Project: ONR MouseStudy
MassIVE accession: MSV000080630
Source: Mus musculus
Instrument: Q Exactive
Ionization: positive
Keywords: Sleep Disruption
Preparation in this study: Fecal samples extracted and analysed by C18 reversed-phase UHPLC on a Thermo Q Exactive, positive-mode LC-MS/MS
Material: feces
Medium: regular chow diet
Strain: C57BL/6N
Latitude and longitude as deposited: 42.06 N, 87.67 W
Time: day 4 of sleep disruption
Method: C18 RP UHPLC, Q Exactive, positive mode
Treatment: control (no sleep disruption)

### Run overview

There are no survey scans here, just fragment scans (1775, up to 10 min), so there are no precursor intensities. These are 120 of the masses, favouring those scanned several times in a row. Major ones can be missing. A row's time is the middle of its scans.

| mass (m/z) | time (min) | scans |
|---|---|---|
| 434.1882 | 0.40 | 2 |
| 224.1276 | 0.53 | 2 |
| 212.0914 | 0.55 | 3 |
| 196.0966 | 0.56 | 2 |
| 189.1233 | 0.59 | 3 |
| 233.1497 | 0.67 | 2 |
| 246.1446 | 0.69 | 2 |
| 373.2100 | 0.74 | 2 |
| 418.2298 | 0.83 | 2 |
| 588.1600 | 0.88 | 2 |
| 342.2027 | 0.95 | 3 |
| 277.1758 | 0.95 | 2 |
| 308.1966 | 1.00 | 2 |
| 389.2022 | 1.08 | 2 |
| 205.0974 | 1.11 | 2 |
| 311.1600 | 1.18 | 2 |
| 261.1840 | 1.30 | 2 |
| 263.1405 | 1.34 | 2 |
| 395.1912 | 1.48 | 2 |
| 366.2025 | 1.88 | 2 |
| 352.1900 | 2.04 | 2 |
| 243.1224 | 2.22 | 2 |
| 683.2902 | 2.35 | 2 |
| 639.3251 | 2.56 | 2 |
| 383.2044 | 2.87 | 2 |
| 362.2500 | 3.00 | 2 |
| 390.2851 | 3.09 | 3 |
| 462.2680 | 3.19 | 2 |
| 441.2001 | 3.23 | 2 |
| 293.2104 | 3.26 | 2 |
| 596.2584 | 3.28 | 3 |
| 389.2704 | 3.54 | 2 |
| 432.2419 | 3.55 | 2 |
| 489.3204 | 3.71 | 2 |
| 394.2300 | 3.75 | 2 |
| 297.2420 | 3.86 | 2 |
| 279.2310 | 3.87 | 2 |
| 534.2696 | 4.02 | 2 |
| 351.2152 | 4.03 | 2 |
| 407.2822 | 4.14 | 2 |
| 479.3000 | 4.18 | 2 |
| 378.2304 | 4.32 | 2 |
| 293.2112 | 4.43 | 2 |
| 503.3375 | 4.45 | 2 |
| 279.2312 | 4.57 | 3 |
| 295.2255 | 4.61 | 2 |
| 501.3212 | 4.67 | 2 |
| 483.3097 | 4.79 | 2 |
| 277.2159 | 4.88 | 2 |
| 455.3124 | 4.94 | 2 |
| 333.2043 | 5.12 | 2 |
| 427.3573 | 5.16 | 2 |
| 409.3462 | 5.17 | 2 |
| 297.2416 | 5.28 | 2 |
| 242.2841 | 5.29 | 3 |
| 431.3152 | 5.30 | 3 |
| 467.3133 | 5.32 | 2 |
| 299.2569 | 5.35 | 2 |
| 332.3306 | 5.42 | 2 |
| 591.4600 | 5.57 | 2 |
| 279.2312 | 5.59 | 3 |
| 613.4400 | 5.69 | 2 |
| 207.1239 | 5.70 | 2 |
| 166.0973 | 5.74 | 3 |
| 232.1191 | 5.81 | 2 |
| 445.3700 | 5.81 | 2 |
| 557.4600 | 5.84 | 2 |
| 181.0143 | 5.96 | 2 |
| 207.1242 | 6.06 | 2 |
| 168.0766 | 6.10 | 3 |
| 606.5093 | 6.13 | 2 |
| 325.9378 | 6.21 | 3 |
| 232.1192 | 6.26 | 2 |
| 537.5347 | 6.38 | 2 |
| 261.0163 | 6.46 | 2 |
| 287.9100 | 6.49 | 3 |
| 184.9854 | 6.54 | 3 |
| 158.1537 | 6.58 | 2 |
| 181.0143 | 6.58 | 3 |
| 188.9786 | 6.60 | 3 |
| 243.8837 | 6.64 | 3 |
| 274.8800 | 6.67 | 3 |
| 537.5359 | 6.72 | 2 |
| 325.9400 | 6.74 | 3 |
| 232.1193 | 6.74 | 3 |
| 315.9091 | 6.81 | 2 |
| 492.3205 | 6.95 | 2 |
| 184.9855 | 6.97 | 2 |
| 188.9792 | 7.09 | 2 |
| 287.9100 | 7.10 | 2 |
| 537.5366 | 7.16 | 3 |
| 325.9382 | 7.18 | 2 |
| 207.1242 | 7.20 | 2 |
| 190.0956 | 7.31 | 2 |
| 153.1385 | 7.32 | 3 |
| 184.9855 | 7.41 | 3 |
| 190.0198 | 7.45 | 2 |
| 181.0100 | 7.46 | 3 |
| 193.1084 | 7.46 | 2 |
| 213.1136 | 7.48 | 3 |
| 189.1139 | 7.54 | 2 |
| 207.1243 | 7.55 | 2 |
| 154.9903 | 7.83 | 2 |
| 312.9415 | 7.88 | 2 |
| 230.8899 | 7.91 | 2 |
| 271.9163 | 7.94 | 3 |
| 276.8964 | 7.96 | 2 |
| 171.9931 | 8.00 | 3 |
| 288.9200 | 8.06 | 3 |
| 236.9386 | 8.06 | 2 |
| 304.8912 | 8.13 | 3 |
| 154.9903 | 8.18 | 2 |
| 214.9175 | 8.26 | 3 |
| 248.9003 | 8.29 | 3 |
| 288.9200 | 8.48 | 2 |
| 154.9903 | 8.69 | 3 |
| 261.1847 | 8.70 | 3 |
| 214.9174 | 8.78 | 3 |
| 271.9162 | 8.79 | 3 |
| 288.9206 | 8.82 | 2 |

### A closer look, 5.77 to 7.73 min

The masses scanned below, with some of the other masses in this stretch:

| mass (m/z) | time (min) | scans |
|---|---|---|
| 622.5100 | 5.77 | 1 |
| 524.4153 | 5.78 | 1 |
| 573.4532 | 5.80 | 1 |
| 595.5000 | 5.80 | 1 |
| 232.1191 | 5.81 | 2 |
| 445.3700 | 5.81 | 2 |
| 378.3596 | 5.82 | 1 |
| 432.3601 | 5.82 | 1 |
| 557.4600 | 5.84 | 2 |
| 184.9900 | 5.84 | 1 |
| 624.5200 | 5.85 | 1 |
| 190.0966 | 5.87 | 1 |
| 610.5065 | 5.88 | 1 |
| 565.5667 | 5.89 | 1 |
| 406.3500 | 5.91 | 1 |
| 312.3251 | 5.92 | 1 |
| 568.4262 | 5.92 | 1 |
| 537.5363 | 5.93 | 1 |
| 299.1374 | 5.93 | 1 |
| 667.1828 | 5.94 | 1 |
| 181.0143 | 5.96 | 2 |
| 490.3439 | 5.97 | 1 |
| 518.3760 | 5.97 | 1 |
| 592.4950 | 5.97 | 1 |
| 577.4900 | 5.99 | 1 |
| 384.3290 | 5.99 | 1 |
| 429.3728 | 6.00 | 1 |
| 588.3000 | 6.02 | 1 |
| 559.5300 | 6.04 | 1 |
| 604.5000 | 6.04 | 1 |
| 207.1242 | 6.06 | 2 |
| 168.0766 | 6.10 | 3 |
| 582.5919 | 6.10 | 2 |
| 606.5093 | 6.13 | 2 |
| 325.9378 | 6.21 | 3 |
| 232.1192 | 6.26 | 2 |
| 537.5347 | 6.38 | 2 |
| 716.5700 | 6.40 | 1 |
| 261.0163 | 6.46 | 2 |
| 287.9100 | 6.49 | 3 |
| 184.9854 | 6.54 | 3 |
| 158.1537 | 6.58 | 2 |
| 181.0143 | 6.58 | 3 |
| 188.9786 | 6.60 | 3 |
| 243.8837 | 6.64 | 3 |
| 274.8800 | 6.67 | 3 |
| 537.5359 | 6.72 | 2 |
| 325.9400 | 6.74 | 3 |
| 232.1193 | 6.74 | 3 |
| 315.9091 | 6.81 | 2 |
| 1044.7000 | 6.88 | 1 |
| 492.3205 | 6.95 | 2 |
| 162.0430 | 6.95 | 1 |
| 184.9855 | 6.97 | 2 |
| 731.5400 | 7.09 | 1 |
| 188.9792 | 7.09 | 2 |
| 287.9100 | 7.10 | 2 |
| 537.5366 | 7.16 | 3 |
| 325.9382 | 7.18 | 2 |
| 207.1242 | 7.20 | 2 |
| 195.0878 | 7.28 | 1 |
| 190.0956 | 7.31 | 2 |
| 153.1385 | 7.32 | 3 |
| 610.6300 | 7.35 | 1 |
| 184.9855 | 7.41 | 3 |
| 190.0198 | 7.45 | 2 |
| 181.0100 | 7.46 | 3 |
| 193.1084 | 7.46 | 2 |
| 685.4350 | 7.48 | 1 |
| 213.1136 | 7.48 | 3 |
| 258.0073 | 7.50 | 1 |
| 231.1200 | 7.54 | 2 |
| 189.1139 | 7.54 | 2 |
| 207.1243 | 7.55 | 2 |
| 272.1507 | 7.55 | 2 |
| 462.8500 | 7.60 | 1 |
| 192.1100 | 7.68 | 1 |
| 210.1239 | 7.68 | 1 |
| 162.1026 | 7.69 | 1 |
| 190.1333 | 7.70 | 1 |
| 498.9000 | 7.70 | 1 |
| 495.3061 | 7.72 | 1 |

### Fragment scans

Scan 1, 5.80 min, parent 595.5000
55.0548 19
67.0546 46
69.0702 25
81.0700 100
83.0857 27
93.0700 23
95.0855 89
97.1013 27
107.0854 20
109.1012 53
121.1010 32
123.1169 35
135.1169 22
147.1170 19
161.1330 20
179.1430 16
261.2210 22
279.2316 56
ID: Fragments with one fitting formula: 161.1330 C12H17+, 147.1170 C11H15+, 135.1169 C10H15+, 123.1169 C9H15+, 109.1012 C8H13+, 107.0854 C8H11+, 97.1013 C7H13+, 95.0855 C7H11+, 93.0700 C7H9+, 83.0857 C6H11+, 81.0700 C6H9+, 69.0702 C5H9+, 67.0546 C5H7+, 55.0548 C4H7+.

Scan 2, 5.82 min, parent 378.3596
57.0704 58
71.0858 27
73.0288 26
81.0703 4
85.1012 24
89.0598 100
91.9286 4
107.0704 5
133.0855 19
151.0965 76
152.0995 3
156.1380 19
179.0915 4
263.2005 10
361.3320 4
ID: Tentatively 2-[2-(2-pentadecoxyethoxy)ethoxy]ethanol, CCCCCCCCCCCCCCCOCCOCCOCCO or a related isomer (C21H44O4, [M+NH4]+). Likely class: Organooxygen compounds.
Annotated peaks:
- 57.0704 = C4H9+
- 71.0858 = C5H11+
- 73.0288 = C3H5O2+
- 81.0703 = C6H9+
- 85.1012 = C6H13+
- 107.0704 = C4H11O3+
- 151.0965 = C6H15O4+
- 156.1380 = C9H18NO+
- 361.3320 = C21H45O4+ (NH3 lost)

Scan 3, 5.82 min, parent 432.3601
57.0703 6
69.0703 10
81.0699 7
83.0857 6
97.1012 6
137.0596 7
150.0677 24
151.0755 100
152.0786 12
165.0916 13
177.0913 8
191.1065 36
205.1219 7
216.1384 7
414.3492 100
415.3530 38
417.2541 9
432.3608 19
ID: Losses from the precursor: H2O to 414.3492. Formula candidates: C26H46N3O2+, score 0.62. The first would be C26H45N3O2 as [M+H]+. If C26H46N3O2+: fragments: 414.3492 C26H44N3O+, 216.1384 C14H18NO+, 205.1219 C13H17O2+, 191.1065 C12H15O2+, 177.0913 C11H13O2+, 165.0916 C10H13O2+, 151.0755 C9H11O2+, 137.0596 C8H9O2+, 97.1012 C7H13+, 83.0857 C6H11+, 81.0699 C6H9+, 69.0703 C5H9+, 57.0703 C4H9+.

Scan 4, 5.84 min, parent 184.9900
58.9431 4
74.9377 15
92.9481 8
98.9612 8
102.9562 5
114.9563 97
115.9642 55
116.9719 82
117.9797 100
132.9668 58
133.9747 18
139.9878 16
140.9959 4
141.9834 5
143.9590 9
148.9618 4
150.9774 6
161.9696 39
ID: Reads as inorganic or metal-containing ion.

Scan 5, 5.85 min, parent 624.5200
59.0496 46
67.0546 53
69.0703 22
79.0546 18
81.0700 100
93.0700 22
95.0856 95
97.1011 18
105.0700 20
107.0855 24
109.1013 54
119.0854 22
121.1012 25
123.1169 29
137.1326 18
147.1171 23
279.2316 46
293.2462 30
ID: C37H70NO6+; most likely C37H66O6 as [M+NH4]+. No structure assigned.
Annotated peaks:
- 59.0496 = C3H7O+
- 67.0546 = C5H7+
- 69.0703 = C5H9+
- 79.0546 = C6H7+
- 81.0700 = C6H9+
- 93.0700 = C7H9+
- 95.0856 = C7H11+
- 97.1011 = C7H13+
- 105.0700 = C8H9+
- 107.0855 = C8H11+
- 109.1013 = C8H13+
- 119.0854 = C9H11+
- 123.1169 = C9H15+
- 137.1326 = C10H17+
- 147.1171 = C11H15+
- 279.2316 = C18H31O2+
- 293.2462 = C19H33O2+

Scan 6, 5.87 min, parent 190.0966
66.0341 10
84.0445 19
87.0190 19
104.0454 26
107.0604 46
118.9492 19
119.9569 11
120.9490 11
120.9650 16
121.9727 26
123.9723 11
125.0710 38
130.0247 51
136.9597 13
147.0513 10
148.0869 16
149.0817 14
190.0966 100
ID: C10H12N3O+; most likely C10H11N3O as [M+H]+. No structure assigned.

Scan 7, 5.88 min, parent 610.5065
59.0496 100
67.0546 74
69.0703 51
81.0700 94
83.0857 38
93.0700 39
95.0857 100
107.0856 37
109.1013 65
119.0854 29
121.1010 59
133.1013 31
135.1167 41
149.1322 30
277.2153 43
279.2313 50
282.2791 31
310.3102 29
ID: Ion formula probably C36H68NO6+. A better scan would help confirm this.
Annotated peaks:
- 59.0496 = C3H7O+
- 67.0546 = C5H7+
- 69.0703 = C5H9+
- 81.0700 = C6H9+
- 83.0857 = C6H11+
- 93.0700 = C7H9+
- 95.0857 = C7H11+
- 107.0856 = C8H11+
- 109.1013 = C8H13+
- 119.0854 = C9H11+
- 133.1013 = C10H13+
- 135.1167 = C10H15+
- 149.1322 = C11H17+
- 277.2153 = C18H29O2+
- 279.2313 = C18H31O2+
- 282.2791 = C18H36NO+
- 310.3102 = C20H40NO+

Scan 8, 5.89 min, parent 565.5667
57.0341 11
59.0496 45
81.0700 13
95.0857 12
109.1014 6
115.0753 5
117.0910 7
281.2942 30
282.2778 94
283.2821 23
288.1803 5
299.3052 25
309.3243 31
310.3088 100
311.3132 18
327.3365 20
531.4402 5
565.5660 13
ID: Tentatively N-[2-(hexadecanoylamino)ethyl]octadecanamide, CCCCCCCCCCCCCCCCCC(=O)NCCNC(=O)CCCCCCCCCCCCCCC or a related isomer (C36H72N2O2, [M+H]+). Likely class: Fatty Acyls.
Annotated peaks:
- 57.0341 = C3H5O+
- 59.0496 = C3H7O+
- 81.0700 = C6H9+
- 95.0857 = C7H11+
- 109.1014 = C8H13+
- 115.0753 = C6H11O2+
- 117.0910 = C6H13O2+
- 281.2942 = C18H37N2+
- 282.2778 = C18H36NO+
- 299.3052 = C18H39N2O+
- 309.3243 = C20H41N2+
- 310.3088 = C20H40NO+
- 327.3365 = C20H43N2O+
- 565.5660 = C36H73N2O2+ precursor
Possible structures for C36H72N2O2 [M+H]+ (probability):
- 0.45 N-[2-(hexadecanoylamino)ethyl]octadecanamide, CCCCCCCCCCCCCCCCCC(=O)NCCNC(=O)CCCCCCCCCCCCCCC
- 0.55 other

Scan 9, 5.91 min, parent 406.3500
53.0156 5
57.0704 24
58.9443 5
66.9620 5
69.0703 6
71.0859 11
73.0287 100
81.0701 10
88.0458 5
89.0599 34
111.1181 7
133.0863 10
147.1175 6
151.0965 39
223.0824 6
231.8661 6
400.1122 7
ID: C22H48NO5+; most likely C22H44O5 as [M+NH4]+. No structure assigned.
Annotated peaks:
- 57.0704 = C4H9+
- 69.0703 = C5H9+
- 71.0859 = C5H11+
- 73.0287 = C3H5O2+
- 81.0701 = C6H9+
- 111.1181 = C8H15+
- 147.1175 = C11H15+
- 151.0965 = C6H15O4+
Possible structures for C22H44O5 [M+NH4]+ (probability):
- 0.16 CCCCCCCCCCCCCCCOCCOCCOCCOC=O (in silico)
- 0.84 other

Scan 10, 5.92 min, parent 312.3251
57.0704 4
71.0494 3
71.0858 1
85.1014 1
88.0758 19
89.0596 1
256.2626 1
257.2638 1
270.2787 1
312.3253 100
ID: Tentatively N-hexadecylbutanamide, CCCCCCCCCCCCCCCCNC(=O)CCC or a related isomer (C20H41NO, [M+H]+).
Annotated peaks:
- 57.0704 = C4H9+
- 71.0494 = C4H7O+
- 71.0858 = C5H11+
- 85.1014 = C6H13+
- 88.0758 = C4H10NO+
- 256.2626 = C16H34NO+ (C4H8 lost)
- 270.2787 = C17H36NO+ (C3H6 lost)
- 312.3253 = C20H42NO+ precursor
Possible structures for C20H41NO [M+H]+ (probability):
- 0.35 N-hexadecylbutanamide, CCCCCCCCCCCCCCCCNC(=O)CCC
- 0.04 N-hexadecyl-2-methylpropanamide, CCCCCCCCCCCCCCCCNC(=O)C(C)C
- 0.61 other

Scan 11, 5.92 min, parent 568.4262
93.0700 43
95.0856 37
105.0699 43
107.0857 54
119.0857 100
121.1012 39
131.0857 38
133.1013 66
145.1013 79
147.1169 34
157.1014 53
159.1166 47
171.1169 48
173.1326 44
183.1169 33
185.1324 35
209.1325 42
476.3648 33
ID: Fragments with one fitting formula: 173.1326 C13H17+, 171.1169 C13H15+, 159.1166 C12H15+, 157.1014 C12H13+, 147.1169 C11H15+, 145.1013 C11H13+, 133.1013 C10H13+, 131.0857 C10H11+, 119.0857 C9H11+, 107.0857 C8H11+, 105.0699 C8H9+, 95.0856 C7H11+, 93.0700 C7H9+.

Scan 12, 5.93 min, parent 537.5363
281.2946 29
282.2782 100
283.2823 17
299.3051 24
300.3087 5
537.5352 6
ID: Tentatively N-[2-(hexadecanoylamino)ethyl]hexadecanamide, CCCCCCCCCCCCCCCC(=O)NCCNC(=O)CCCCCCCCCCCCCCC or a related isomer (C34H68N2O2, [M+H]+). Likely class: Fatty Acyls.
Annotated peaks:
- 281.2946 = C18H37N2+
- 282.2782 = C18H36NO+
- 299.3051 = C18H39N2O+
- 537.5352 = C34H69N2O2+ precursor

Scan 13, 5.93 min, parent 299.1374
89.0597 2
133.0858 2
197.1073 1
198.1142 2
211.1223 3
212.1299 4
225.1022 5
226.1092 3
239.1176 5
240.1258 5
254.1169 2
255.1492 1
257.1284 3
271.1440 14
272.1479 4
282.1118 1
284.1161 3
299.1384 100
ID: C17H19N2O3+; most likely C17H18N2O3 as [M+H]+. No structure assigned. A better scan would help confirm this.
Annotated peaks:
- 197.1073 = C13H13N2+
- 211.1223 = C14H15N2+ (C3H4O3 lost)
- 225.1022 = C14H13N2O+ (C3H6O2 lost)
- 239.1176 = C15H15N2O+ (C2H4O2 lost)
- 254.1169 = C16H16NO2+ (CH3NO lost)
- 255.1492 = C16H19N2O+ (CO2 lost)
- 257.1284 = C15H17N2O2+ (C2H2O lost)
- 271.1440 = C16H19N2O2+ (CO lost)
- 282.1118 = C17H16NO3+ (NH3 lost)
- 299.1384 = C17H19N2O3+ precursor

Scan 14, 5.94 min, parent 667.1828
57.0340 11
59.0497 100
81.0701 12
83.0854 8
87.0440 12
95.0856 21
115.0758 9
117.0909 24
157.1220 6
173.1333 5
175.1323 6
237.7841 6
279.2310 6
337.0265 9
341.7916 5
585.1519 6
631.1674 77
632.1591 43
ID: Fragments with one fitting formula: 95.0856 C7H11+, 87.0440 C4H7O2+, 83.0854 C6H11+, 81.0701 C6H9+, 59.0497 C3H7O+, 57.0340 C3H5O+.

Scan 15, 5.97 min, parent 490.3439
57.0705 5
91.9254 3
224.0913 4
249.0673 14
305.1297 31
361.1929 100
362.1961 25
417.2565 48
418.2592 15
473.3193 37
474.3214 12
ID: Ion formula probably C29H49NO3P+. Likely class: Benzene and substituted derivatives. A better scan would help confirm this.
Annotated peaks:
- 57.0705 = C4H9+
- 249.0673 = C13H14O3P+
- 305.1297 = C17H22O3P+
- 361.1929 = C21H30O3P+
- 417.2565 = C25H38O3P+ (C4H11N lost)
- 473.3193 = C29H46O3P+ (NH3 lost)
Possible structures for C29H45O3P [M+NH4]+ (probability):
- 0.29 bis(2,4-ditert-butylphenyl) methyl phosphite, COP(Oc1ccc(C(C)(C)C)cc1C(C)(C)C)Oc1ccc(C(C)(C)C)cc1C(C)(C)C
- 0.08 CC(C)(C)c1ccc(OP(C)(=O)Oc2ccc(C(C)(C)C)cc2C(C)(C)C)c(C(C)(C)C)c1
- 0.63 other

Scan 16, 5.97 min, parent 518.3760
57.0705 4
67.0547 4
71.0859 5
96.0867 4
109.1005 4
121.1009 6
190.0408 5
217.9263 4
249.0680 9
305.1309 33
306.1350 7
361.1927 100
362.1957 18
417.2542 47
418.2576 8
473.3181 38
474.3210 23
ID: Losses from the precursor: C2H7N to 473.3181.

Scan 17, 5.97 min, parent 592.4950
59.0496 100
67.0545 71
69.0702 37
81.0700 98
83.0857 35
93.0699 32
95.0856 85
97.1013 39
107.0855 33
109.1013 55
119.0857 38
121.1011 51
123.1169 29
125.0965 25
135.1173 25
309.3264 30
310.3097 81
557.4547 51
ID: Formula candidates: C36H66NO5+, score 0.52. The first would be C36H62O5 as [M+NH4]+. If C36H66NO5+: assigned product ions: 557.4547 C36H61O4+, 310.3097 C20H40NO+, 135.1173 C10H15+, 125.0965 C8H13O+, 123.1169 C9H15+, 119.0857 C9H11+, 109.1013 C8H13+, 107.0855 C8H11+, 97.1013 C7H13+, 95.0856 C7H11+, 93.0699 C7H9+, 83.0857 C6H11+, 81.0700 C6H9+, 69.0702 C5H9+, 67.0545 C5H7+, 59.0496 C3H7O+.

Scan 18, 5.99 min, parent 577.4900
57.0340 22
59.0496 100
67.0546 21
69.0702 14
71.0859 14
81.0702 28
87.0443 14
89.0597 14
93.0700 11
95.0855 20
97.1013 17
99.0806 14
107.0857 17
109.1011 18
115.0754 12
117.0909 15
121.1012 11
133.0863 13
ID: Fragments with one fitting formula: 109.1011 C8H13+, 107.0857 C8H11+, 97.1013 C7H13+, 95.0855 C7H11+, 93.0700 C7H9+, 89.0597 C4H9O2+, 87.0443 C4H7O2+, 81.0702 C6H9+, 71.0859 C5H11+, 69.0702 C5H9+, 67.0546 C5H7+, 59.0496 C3H7O+, 57.0340 C3H5O+.

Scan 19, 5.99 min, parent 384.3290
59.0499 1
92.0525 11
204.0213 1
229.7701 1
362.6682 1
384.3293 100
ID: Fragments with one fitting formula: 59.0499 C3H7O+. Formula candidates: C23H46NOS+, score 0.14.

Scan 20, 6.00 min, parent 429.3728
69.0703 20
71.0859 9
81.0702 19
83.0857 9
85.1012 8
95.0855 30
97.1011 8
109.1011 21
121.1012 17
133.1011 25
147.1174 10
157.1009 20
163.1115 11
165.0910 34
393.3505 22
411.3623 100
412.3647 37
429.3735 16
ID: C29H49O2+; most likely C29H48O2 as [M+H]+. No structure assigned.
Annotated peaks:
- 69.0703 = C5H9+
- 71.0859 = C5H11+
- 81.0702 = C6H9+
- 83.0857 = C6H11+
- 85.1012 = C6H13+
- 95.0855 = C7H11+
- 97.1011 = C7H13+
- 109.1011 = C8H13+
- 133.1011 = C10H13+
- 147.1174 = C11H15+
- 157.1009 = C12H13+
- 163.1115 = C11H15O+
- 165.0910 = C10H13O2+
- 393.3505 = C29H45+ (2 H2O lost)
- 411.3623 = C29H47O+ (H2O lost)
- 429.3735 = C29H49O2+ precursor
Possible structures for C29H48O2 [M+H]+ (probability):
- 0.28 CCC(CCC(C)C1CCC2C3C(=O)C=C4CC(O)CCC4(C)C3CCC12C)C(C)C
- 0.07 6alpha-hydroxystigmast-4-en-3-one, CCC(CCC(C)C1CCC2C3CC(O)C4=CC(=O)CCC4(C)C3CCC12C)C(C)C
- 0.05 CCC(CCC(C)C1CCC2C3C(C=O)=C4CC(O)CCC4(C)C3CCC12C)C(C)C
- 0.60 other

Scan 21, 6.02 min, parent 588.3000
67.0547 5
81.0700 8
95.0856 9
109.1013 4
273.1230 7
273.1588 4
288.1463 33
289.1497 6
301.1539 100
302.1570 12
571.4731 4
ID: Fragments with one fitting formula: 95.0856 C7H11+, 81.0700 C6H9+, 67.0547 C5H7+.

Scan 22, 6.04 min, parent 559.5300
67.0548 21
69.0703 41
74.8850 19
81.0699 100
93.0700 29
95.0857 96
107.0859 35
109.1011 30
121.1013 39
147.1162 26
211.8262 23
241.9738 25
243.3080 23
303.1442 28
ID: Formula candidates: C34H71O5+, score 0.68. The first would be C34H70O5 as [M+H]+. If C34H71O5+: fragments: 147.1162 C11H15+, 109.1011 C8H13+, 107.0859 C8H11+, 95.0857 C7H11+, 93.0700 C7H9+, 81.0699 C6H9+, 69.0703 C5H9+, 67.0548 C5H7+.

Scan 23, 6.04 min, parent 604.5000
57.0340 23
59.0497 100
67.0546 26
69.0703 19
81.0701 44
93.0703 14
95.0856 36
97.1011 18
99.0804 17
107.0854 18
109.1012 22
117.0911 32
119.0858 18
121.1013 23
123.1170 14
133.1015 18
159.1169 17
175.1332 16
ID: Fragments with one fitting formula: 159.1169 C12H15+, 133.1015 C10H13+, 123.1170 C9H15+, 119.0858 C9H11+, 109.1012 C8H13+, 107.0854 C8H11+, 97.1011 C7H13+, 95.0856 C7H11+, 93.0703 C7H9+, 81.0701 C6H9+, 69.0703 C5H9+, 67.0546 C5H7+, 59.0497 C3H7O+, 57.0340 C3H5O+. Formula candidates: C34H70NO5S+, score 0.18.

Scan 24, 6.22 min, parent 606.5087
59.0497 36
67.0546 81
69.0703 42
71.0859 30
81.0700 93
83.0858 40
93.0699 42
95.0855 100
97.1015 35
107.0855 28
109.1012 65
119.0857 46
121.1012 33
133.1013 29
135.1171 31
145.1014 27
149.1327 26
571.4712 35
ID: C37H68NO5+; most likely C37H64O5 as [M+NH4]+. No structure assigned.
Annotated peaks:
- 59.0497 = C3H7O+
- 67.0546 = C5H7+
- 69.0703 = C5H9+
- 71.0859 = C5H11+
- 81.0700 = C6H9+
- 83.0858 = C6H11+
- 93.0699 = C7H9+
- 95.0855 = C7H11+
- 97.1015 = C7H13+
- 107.0855 = C8H11+
- 109.1012 = C8H13+
- 119.0857 = C9H11+
- 133.1013 = C10H13+
- 135.1171 = C10H15+
- 145.1014 = C11H13+
- 149.1327 = C11H17+
- 571.4712 = C37H63O4+ (H2O + NH3 lost)

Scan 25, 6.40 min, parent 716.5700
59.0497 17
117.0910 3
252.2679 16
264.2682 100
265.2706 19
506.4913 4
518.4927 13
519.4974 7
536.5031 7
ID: Likely the lipid HexCer 34:1;O3 (C40H77NO9, [M+H]+).
Annotated peaks:
- 59.0497 = C3H7O+
- 252.2679 = C17H34N+
- 264.2682 = C18H34N+
- 506.4913 = C33H64NO2+
- 518.4927 = C34H64NO2+
- 536.5031 = C34H66NO3+

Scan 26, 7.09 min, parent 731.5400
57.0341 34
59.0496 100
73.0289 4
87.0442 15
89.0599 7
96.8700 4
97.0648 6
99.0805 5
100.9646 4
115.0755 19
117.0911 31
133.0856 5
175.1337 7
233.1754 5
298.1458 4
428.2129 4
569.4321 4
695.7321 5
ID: Fragments with one fitting formula: 89.0599 C4H9O2+, 87.0442 C4H7O2+, 59.0496 C3H7O+, 57.0341 C3H5O+.

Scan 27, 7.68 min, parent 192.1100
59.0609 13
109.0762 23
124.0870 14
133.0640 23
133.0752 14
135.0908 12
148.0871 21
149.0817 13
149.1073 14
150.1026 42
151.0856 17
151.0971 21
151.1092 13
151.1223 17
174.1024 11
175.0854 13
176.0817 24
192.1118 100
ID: Fragments with one fitting formula: 109.0762 C6H9N2+, 59.0609 C2H7N2+.

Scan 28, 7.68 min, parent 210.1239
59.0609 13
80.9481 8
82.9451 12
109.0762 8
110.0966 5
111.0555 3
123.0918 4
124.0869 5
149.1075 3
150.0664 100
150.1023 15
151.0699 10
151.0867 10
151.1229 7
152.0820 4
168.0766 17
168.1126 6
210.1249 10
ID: Ion formula probably C10H16N3O2+.
Annotated peaks:
- 59.0609 = C2H7N2+
- 109.0762 = C6H9N2+
- 110.0966 = C7H12N+
- 124.0869 = C6H10N3+ (C4H6O2 lost)
- 150.0664 = C7H8N3O+ (C3H8O lost)
- 150.1023 = C8H12N3+ (C2H4O2 lost)
- 151.0867 = C8H11N2O+ (C2H5NO lost)
- 151.1229 = C9H15N2+ (CHNO2 lost)
- 168.0766 = C7H10N3O2+ (C3H6 lost)
- 168.1126 = C8H14N3O+ (C2H2O lost)
- 210.1249 = C10H16N3O2+ precursor

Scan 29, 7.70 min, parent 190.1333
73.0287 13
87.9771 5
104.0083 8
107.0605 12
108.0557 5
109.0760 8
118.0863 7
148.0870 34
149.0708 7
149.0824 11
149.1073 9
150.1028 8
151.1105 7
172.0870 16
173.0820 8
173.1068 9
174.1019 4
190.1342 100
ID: Ion formula probably C11H16N3+.
Annotated peaks:
- 107.0605 = C6H7N2+ (C5H9N lost)
- 108.0557 = C5H6N3+ (C6H10 lost)
- 109.0760 = C6H9N2+ (C5H7N lost)
- 148.0870 = C8H10N3+ (C3H6 lost)
- 149.1073 = C9H13N2+ (C2H3N lost)
- 150.1028 = C8H12N3+ (C3H4 lost)
- 173.1068 = C11H13N2+ (NH3 lost)
- 174.1019 = C10H12N3+ (CH4 lost)
- 190.1342 = C11H16N3+ precursor

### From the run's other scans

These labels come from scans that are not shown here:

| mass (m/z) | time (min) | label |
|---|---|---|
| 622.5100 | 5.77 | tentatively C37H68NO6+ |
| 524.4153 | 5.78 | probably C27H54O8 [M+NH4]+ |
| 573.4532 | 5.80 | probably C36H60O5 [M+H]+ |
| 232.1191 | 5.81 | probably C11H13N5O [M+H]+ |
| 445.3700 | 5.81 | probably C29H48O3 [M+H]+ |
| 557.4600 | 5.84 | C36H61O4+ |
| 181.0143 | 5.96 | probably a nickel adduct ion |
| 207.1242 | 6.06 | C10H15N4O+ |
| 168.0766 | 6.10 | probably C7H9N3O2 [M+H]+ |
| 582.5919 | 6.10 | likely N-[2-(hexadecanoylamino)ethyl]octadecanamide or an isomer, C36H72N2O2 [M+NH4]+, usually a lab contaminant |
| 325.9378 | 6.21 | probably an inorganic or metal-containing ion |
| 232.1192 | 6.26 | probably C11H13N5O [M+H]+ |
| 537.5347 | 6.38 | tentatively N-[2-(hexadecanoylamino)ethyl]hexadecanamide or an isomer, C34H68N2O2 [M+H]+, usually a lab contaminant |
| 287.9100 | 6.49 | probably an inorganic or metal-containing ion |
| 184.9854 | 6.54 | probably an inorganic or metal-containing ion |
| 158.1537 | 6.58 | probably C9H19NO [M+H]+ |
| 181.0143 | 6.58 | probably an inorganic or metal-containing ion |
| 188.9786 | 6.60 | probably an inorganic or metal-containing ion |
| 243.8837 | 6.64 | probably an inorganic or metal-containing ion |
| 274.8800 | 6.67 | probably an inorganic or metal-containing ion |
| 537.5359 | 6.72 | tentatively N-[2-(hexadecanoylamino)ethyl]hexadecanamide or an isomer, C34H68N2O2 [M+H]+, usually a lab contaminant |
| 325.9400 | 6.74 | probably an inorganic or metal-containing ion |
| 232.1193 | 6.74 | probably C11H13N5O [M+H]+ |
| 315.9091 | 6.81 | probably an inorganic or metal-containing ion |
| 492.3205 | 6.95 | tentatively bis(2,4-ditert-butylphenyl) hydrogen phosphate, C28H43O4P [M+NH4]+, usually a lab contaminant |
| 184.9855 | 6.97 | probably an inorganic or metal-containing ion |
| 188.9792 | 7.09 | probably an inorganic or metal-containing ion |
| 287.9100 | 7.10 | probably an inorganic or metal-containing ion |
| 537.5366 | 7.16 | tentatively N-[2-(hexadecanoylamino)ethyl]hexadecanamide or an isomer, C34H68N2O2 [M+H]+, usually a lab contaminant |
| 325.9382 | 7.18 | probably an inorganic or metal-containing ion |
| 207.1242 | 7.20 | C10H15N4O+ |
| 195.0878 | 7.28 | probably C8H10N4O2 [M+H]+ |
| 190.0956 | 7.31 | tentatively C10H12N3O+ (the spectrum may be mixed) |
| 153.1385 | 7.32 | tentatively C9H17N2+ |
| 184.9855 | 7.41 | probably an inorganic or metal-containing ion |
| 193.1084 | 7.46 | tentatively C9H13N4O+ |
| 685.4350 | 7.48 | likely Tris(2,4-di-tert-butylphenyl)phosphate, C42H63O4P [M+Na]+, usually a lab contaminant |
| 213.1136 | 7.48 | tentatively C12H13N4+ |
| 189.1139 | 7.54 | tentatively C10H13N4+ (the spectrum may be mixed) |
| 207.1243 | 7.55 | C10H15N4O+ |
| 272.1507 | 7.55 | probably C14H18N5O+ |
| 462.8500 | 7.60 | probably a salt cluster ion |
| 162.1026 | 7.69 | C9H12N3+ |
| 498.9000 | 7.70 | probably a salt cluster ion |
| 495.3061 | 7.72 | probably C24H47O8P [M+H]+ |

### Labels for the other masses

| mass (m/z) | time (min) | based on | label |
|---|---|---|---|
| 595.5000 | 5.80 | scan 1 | unknown |
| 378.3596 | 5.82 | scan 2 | tentatively 2-[2-(2-pentadecoxyethoxy)ethoxy]ethanol or an isomer, C21H44O4 [M+NH4]+, usually a lab contaminant |
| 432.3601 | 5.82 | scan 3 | unknown |
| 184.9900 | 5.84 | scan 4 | probably an inorganic or metal-containing ion |
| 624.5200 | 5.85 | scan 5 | probably C37H66O6 [M+NH4]+ |
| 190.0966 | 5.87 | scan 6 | probably C10H11N3O [M+H]+ |
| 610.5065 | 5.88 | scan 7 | tentatively C36H68NO6+ |
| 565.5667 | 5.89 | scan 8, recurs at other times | tentatively N-[2-(hexadecanoylamino)ethyl]octadecanamide or an isomer, C36H72N2O2 [M+H]+, usually a lab contaminant (perhaps background, or a peak's tail) |
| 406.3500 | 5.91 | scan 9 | probably C22H44O5 [M+NH4]+ |
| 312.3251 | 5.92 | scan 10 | tentatively N-hexadecylbutanamide or an isomer, C20H41NO [M+H]+, usually a lab contaminant |
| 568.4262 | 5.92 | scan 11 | unknown |
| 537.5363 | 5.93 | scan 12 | tentatively N-[2-(hexadecanoylamino)ethyl]hexadecanamide or an isomer, C34H68N2O2 [M+H]+, usually a lab contaminant |
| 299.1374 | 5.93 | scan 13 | probably C17H18N2O3 [M+H]+ |
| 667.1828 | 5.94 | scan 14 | unknown |
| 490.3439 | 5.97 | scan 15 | tentatively C29H49NO3P+ |
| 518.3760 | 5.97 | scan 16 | unknown |
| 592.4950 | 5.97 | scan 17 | unknown |
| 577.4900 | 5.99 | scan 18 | unknown |
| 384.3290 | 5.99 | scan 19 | unknown |
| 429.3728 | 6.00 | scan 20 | probably C29H48O2 [M+H]+ |
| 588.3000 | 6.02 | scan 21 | unknown |
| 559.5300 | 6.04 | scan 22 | unknown |
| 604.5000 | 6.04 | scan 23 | unknown |
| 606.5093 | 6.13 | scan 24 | probably C37H64O5 [M+NH4]+ |
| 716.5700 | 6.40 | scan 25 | likely HexCer 34:1;O3, C40H77NO9 [M+H]+ |
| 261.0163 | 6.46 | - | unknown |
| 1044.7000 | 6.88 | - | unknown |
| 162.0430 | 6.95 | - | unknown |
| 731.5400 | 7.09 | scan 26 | unknown |
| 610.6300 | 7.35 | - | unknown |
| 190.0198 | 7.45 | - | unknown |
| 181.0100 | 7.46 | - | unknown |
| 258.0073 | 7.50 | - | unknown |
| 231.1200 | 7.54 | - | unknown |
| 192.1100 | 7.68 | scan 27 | unknown |
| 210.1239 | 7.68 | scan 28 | tentatively C10H16N3O2+ |
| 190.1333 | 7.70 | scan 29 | tentatively C11H16N3+ |